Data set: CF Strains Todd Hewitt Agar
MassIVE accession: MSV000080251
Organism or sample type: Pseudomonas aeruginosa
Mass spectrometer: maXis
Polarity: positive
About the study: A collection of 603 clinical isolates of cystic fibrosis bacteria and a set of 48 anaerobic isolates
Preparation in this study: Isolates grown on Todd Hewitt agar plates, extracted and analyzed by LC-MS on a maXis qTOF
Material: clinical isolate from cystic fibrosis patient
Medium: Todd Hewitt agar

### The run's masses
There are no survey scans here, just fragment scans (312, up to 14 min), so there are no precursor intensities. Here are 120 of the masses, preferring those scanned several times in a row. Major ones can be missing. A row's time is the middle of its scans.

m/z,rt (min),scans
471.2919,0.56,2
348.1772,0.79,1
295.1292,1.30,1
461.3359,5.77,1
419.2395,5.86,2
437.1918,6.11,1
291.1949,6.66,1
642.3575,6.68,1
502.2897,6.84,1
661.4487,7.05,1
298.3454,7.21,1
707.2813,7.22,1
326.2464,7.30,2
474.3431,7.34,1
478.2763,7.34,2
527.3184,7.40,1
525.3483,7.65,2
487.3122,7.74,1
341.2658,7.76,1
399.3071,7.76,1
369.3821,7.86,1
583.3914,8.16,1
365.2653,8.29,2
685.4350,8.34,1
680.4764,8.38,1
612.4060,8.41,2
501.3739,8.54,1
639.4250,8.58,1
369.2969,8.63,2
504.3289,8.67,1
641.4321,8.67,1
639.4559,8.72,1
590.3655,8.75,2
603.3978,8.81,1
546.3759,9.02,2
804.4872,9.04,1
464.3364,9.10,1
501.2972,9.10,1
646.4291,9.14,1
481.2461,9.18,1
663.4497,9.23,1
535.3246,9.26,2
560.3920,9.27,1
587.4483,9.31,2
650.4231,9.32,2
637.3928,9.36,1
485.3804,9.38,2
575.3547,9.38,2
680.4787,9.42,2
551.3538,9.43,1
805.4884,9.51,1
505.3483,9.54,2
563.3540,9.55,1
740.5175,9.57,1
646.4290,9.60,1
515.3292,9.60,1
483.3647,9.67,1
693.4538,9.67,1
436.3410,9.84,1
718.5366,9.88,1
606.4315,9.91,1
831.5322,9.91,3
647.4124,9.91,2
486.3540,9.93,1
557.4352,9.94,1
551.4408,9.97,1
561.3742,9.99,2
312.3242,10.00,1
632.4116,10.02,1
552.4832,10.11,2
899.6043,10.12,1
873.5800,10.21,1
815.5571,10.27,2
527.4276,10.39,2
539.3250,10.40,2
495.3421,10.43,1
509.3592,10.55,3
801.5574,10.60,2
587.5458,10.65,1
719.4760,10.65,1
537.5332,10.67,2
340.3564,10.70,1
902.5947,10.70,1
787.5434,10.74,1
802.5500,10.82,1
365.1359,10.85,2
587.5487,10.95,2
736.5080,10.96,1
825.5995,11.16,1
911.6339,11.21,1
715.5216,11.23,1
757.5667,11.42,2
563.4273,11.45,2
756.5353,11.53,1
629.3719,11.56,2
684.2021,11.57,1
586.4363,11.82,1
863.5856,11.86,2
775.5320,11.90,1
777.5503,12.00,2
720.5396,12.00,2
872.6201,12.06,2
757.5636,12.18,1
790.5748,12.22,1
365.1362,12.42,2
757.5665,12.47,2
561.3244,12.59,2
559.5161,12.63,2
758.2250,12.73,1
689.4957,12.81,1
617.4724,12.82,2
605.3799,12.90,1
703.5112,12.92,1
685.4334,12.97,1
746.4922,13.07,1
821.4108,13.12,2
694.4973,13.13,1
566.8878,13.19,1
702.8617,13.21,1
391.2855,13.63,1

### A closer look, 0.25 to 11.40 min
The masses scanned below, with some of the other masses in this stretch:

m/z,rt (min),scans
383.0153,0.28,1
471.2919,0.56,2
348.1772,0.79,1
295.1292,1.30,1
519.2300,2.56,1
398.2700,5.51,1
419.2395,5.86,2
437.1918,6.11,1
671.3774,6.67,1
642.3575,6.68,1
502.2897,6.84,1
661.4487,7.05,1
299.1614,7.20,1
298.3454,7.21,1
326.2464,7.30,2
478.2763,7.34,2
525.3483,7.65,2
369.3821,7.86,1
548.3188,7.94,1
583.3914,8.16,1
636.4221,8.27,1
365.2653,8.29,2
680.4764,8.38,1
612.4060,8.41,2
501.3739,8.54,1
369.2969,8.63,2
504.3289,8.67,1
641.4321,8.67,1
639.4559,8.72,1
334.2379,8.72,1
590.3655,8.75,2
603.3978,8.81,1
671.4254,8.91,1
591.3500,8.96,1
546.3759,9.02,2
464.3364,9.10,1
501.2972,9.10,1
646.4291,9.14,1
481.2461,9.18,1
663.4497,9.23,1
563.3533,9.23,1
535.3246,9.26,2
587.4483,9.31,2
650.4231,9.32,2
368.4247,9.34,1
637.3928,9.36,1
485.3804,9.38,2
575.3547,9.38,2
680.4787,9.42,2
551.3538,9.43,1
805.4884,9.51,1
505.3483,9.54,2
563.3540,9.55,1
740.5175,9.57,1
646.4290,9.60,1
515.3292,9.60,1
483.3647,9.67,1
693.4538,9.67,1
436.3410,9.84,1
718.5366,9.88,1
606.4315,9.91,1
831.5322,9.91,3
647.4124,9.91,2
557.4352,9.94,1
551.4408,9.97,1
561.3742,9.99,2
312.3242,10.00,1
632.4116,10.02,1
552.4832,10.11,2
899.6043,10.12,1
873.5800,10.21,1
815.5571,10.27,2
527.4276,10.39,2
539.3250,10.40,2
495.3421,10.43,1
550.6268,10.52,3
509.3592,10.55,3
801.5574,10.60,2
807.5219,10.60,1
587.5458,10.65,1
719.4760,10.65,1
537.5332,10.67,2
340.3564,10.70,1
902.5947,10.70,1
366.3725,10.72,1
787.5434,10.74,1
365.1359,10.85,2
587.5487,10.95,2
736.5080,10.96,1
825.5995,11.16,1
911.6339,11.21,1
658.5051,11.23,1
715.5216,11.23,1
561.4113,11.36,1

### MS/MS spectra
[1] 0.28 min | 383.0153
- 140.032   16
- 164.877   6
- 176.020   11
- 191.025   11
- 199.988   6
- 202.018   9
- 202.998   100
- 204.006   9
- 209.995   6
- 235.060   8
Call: Ranked ion formulas (unconfirmed): C9H13N4O9P2+, score 0.20.

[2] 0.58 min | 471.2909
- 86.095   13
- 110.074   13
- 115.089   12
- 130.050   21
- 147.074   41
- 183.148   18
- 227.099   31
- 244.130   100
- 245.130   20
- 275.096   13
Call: Ion C21H39N6O6+, likely [M+H]+ of C21H38N6O6; structure open. A better scan would help confirm this. Confidence 0.73.
Peaks: 86.095 C5H12N+; 130.050 C5H8NO3+; 183.148 C10H19N2O+; 227.099 C5H15N4O6+; 275.096 C9H15N4O6+
Candidates for C21H38N6O6 [M+H]+, with the chance of each: CC(C)C(NC(=O)C(N)CCCCN)C(=O)N1CCCC1C(=O)NC(CCC(N)=O)C(=O)O (in silico): 13%; not listed: 87%

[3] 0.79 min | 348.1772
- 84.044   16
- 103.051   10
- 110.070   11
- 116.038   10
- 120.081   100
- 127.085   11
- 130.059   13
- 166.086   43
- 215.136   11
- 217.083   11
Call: Ranked ion formulas (unconfirmed): C14H26N3O7+, score 0.10. Low-mass fragments fit 120.081 C8H10N+, 84.044 C4H6NO+. Commonly read as 120.081 (phenylalanine immonium), 84.044 (glutamate or glutamine fragment), though other structures fit.

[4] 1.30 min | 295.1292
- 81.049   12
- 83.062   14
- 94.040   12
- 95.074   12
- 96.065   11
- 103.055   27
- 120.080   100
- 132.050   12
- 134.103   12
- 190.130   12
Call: Tentative composition C14H19N2O5+. Confidence 0.53.
Peaks: 103.055 C8H7+; 120.080 C8H10N+

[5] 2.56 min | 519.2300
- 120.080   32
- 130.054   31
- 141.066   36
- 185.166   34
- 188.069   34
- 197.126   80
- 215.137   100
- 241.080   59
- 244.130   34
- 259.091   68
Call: Unassigned.

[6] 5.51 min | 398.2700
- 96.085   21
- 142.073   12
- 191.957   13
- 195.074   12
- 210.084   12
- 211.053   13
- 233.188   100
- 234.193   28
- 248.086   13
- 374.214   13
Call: Tentative composition C25H36NO3+. Some main peaks are unassigned, so the spectrum may be mixed.

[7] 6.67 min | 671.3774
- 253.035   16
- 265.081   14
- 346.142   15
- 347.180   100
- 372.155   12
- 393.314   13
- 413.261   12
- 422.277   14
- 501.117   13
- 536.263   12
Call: Tentative composition C36H56NaO10+. Confidence 0.77.
Peaks: 253.035 C11H9O7+; 265.081 C15H14NaO3+

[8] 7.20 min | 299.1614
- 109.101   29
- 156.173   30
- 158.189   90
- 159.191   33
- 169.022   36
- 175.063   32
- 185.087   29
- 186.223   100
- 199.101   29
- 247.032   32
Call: Low-mass fragments fit 158.189 C10H24N+, 109.101 C8H13+.

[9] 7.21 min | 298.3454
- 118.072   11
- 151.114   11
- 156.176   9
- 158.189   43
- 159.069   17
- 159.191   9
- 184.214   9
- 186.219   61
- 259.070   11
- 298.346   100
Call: Tentative composition C20H44N+. A better scan would help confirm this.

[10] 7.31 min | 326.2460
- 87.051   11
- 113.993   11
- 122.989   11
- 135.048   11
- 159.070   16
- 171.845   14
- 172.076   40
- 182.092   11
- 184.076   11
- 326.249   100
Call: Composition C22H32NO+; not identified further. A better scan would help confirm this.

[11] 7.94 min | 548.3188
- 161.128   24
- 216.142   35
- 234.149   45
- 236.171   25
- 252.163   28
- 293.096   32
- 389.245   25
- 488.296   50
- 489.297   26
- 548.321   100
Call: Mass differences fit C2H4O2 to 488.296.

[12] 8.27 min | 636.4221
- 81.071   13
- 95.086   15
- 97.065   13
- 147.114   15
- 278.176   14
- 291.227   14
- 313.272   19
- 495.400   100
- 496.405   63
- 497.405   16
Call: Tentative composition C32H63NO9P+. Confidence 0.77.
Peaks: 81.071 C6H9+; 95.086 C7H11+; 97.065 C6H9O+; 278.176 C16H24NO3+; 313.272 C19H37O3+; 495.400 C30H55O5+

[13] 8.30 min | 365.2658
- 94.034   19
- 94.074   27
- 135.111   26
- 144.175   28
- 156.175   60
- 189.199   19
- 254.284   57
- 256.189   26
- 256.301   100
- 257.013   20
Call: Tentative composition C22H37O4+. May be an in-source fragment. Some main peaks are unassigned, so the spectrum may be mixed.

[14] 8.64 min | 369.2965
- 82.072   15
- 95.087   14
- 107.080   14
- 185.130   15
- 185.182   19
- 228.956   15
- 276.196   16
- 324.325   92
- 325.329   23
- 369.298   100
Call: Low-mass fragments fit 107.080 C3H11N2O2+.

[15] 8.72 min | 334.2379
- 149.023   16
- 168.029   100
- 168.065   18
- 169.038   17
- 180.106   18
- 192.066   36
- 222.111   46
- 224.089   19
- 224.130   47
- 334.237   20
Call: Tentative composition C20H32NO3+. Some main peaks are unassigned, so the spectrum may be mixed.

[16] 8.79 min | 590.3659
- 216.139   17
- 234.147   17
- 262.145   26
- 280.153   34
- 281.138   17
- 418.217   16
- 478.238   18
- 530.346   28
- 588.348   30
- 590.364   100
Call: Mass differences fit C2H4O2 to 530.346.

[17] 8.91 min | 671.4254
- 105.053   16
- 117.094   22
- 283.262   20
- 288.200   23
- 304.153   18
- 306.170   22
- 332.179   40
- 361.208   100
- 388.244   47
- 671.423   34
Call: Low-mass fragments fit 105.053 C4H9O3+.

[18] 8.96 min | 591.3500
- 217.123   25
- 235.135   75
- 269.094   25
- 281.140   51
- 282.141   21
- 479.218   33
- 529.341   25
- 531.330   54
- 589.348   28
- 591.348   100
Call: Mass differences fit C2H4O2 to 531.330.

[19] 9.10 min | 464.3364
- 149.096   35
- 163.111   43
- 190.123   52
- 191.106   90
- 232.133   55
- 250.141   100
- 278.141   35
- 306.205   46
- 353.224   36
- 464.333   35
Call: Tentative composition C27H46NO5+. Confidence 0.60.
Peaks: 149.096 C10H13O+; 163.111 C11H15O+; 190.123 C12H16NO+; 191.106 C12H15O2+; 232.133 C14H18NO2+; 250.141 C14H20NO3+; 306.205 C18H28NO3+; 464.333 C27H46NO5+ (precursor)

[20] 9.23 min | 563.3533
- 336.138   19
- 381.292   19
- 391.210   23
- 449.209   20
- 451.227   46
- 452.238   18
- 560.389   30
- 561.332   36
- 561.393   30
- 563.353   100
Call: No confident match or formula.

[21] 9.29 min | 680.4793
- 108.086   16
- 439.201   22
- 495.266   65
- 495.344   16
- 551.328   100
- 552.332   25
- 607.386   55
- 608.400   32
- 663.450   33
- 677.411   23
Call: Tentative composition C42H67NO4P+. Confidence 0.60. Likely class: Organic phosphoric acids and derivatives.
Peaks: 439.201 C26H32O4P+; 495.266 C30H40O4P+; 551.328 C34H48O4P+; 607.386 C38H56O4P+ (loss of C4H11N); 663.450 C42H64O4P+ (loss of NH3)
Candidates for C42H63O4P [M+NH4]+, with the chance of each: Tris(2,4-di-tert-butylphenyl)phosphate, CC(C)(C)c1ccc(OP(=O)(Oc2ccc(C(C)(C)C)cc2C(C)(C)C)Oc2ccc(C(C)(C)C)cc2C(C)(C)C)c(C(C)(C)C)c1: 43%; not listed: 57%

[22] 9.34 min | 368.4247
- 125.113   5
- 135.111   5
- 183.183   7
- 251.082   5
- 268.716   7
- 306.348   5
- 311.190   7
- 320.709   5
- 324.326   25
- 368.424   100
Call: Tentative composition C25H54N+. A better scan would help confirm this.

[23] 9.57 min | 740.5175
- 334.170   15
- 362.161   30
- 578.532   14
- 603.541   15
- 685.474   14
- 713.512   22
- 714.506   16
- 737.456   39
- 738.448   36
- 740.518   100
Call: Tentative composition C39H76NNaO8P+. A better scan would help confirm this.

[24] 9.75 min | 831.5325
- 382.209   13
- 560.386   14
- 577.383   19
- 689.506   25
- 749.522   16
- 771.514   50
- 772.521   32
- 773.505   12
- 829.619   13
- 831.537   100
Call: Mass differences fit C2H4O2 to 771.514.

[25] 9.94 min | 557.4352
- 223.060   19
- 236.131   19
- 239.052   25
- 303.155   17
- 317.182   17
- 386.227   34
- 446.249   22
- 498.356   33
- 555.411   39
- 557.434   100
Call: Unassigned.

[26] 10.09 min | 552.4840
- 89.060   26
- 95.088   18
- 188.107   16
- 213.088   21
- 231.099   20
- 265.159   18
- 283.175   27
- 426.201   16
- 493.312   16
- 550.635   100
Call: Tentative composition C30H66NO7+.

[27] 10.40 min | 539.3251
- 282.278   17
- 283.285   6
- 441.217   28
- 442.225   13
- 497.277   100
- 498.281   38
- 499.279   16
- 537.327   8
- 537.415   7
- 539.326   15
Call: Ion C31H49NaO4P+, likely [M+Na]+ of C31H49O4P; structure open. Another ion of the same compound would help confirm this. Confidence 0.88.
Peaks: 441.217 C24H35NaO4P+ (loss of C7H14); 497.277 C28H43NaO4P+ (loss of C3H6); 539.326 C31H49NaO4P+ (precursor)

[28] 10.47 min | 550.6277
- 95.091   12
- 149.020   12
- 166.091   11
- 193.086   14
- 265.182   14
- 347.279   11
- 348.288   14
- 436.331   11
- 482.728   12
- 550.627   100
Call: Tentative composition C38H80N+. Some main peaks are unassigned, so the spectrum may be mixed.

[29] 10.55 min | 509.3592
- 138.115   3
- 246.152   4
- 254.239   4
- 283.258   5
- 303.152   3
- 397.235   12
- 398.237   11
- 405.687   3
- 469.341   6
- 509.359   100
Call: Ranked ion formulas (unconfirmed): C28H49N2O6+, score 0.15.

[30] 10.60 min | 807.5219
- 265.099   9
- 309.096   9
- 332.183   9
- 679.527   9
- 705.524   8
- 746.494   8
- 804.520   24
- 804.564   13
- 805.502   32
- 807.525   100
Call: Not annotated.

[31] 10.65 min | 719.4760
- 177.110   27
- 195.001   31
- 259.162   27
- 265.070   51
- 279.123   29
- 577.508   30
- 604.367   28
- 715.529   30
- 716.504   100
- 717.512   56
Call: Unassigned.

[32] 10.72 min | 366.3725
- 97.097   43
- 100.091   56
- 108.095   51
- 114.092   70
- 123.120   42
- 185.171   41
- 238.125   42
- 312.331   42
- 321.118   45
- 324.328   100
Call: Tentative composition C24H48NO+. Some main peaks are unassigned, so the spectrum may be mixed.

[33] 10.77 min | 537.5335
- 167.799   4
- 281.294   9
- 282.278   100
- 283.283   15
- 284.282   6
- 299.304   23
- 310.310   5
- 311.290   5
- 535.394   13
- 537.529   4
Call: Tentatively N-[2-(hexadecanoylamino)ethyl]hexadecanamide, CCCCCCCCCCCCCCCC(=O)NCCNC(=O)CCCCCCCCCCCCCCC or a related isomer (C34H68N2O2, [M+H]+). Confidence 0.63.
Peaks: 281.294 C18H37N2+; 282.278 C18H36NO+; 299.304 C18H39N2O+; 310.310 C20H40NO+; 537.529 C34H69N2O2+ (precursor)

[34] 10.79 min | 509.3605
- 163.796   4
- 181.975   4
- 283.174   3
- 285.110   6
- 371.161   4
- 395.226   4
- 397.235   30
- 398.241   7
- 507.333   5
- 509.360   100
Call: Ranked ion formulas (unconfirmed): C26H54O7P+, score 0.19.

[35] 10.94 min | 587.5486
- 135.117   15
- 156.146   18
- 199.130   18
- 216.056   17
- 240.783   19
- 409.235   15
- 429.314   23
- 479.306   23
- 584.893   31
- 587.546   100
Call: Tentative composition C36H72N2NaO2+. Another ion of the same compound would help confirm this. Some main peaks are unassigned, so the spectrum may be mixed.

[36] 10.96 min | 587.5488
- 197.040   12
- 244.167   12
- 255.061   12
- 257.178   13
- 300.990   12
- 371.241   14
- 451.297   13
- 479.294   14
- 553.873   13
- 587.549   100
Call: Tentative composition C36H72N2NaO2+. Another ion of the same compound would help confirm this.

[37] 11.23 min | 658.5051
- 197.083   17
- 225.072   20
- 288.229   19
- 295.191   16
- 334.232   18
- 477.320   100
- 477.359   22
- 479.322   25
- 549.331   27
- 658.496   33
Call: Not annotated.

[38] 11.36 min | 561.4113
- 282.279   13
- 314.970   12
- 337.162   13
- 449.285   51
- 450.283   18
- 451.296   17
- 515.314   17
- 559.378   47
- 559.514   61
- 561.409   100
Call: Unknown.

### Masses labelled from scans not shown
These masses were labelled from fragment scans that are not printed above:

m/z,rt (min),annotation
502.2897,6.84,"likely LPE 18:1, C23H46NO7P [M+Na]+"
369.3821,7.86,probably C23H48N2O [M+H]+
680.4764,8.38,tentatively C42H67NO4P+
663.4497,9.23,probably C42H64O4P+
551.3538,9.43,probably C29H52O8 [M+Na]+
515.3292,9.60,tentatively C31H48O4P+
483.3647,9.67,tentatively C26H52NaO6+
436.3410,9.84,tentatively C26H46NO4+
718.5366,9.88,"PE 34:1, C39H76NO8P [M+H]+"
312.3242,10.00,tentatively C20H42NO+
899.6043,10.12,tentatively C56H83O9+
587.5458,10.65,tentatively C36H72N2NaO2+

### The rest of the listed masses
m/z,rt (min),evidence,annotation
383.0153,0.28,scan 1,no label
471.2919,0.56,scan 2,probably C21H38N6O6 [M+H]+
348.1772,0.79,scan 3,no label
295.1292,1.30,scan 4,tentatively C14H19N2O5+
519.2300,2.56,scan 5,no label
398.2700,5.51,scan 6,tentatively C25H36NO3+ (the spectrum may be mixed)
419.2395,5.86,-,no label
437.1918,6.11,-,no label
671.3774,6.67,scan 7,tentatively C36H56NaO10+
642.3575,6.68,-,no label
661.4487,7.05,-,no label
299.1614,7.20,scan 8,no label
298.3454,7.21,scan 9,tentatively C20H44N+
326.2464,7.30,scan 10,probably C22H32NO+
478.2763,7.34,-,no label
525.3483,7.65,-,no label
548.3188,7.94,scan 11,no label
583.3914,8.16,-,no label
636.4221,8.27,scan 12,tentatively C32H63NO9P+
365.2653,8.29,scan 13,tentatively C22H37O4+ (the spectrum may be mixed)
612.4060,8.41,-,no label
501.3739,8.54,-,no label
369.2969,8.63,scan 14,no label
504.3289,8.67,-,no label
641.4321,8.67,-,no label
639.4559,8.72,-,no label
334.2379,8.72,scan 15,tentatively C20H32NO3+ (the spectrum may be mixed)
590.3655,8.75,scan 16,no label
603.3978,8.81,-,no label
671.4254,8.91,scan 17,no label
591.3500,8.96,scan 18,no label
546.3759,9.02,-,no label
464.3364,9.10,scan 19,tentatively C27H46NO5+
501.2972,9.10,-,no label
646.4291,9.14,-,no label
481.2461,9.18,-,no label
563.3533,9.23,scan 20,no label
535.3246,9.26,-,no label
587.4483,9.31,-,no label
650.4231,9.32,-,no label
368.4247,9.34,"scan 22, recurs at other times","tentatively C25H54N+ (perhaps background, or a peak's tail)"
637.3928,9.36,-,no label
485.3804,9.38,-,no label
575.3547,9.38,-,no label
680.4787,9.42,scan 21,tentatively C42H67NO4P+
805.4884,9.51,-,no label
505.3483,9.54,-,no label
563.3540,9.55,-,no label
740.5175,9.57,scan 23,tentatively C39H76NNaO8P+
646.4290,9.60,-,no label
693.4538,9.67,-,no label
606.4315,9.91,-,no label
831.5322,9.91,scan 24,no label
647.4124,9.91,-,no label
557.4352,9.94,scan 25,no label
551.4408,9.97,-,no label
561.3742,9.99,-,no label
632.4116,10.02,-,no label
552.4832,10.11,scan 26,tentatively C30H66NO7+
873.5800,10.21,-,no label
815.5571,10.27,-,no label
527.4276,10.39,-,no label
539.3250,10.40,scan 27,probably C31H49O4P [M+Na]+
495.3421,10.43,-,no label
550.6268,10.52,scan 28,tentatively C38H80N+ (the spectrum may be mixed)
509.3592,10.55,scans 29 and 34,no label
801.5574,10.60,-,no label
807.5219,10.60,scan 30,no label
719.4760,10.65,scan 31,no label
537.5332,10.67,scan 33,"tentatively N-[2-(hexadecanoylamino)ethyl]hexadecanamide or an isomer, C34H68N2O2 [M+H]+, usually a lab contaminant"
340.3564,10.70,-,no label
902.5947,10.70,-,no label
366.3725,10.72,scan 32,tentatively C24H48NO+ (the spectrum may be mixed)
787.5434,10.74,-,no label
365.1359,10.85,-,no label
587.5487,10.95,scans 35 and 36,tentatively C36H72N2NaO2+ (the spectrum may be mixed)
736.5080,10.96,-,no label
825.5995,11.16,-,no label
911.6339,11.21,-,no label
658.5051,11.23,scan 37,no label
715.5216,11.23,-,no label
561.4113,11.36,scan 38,no label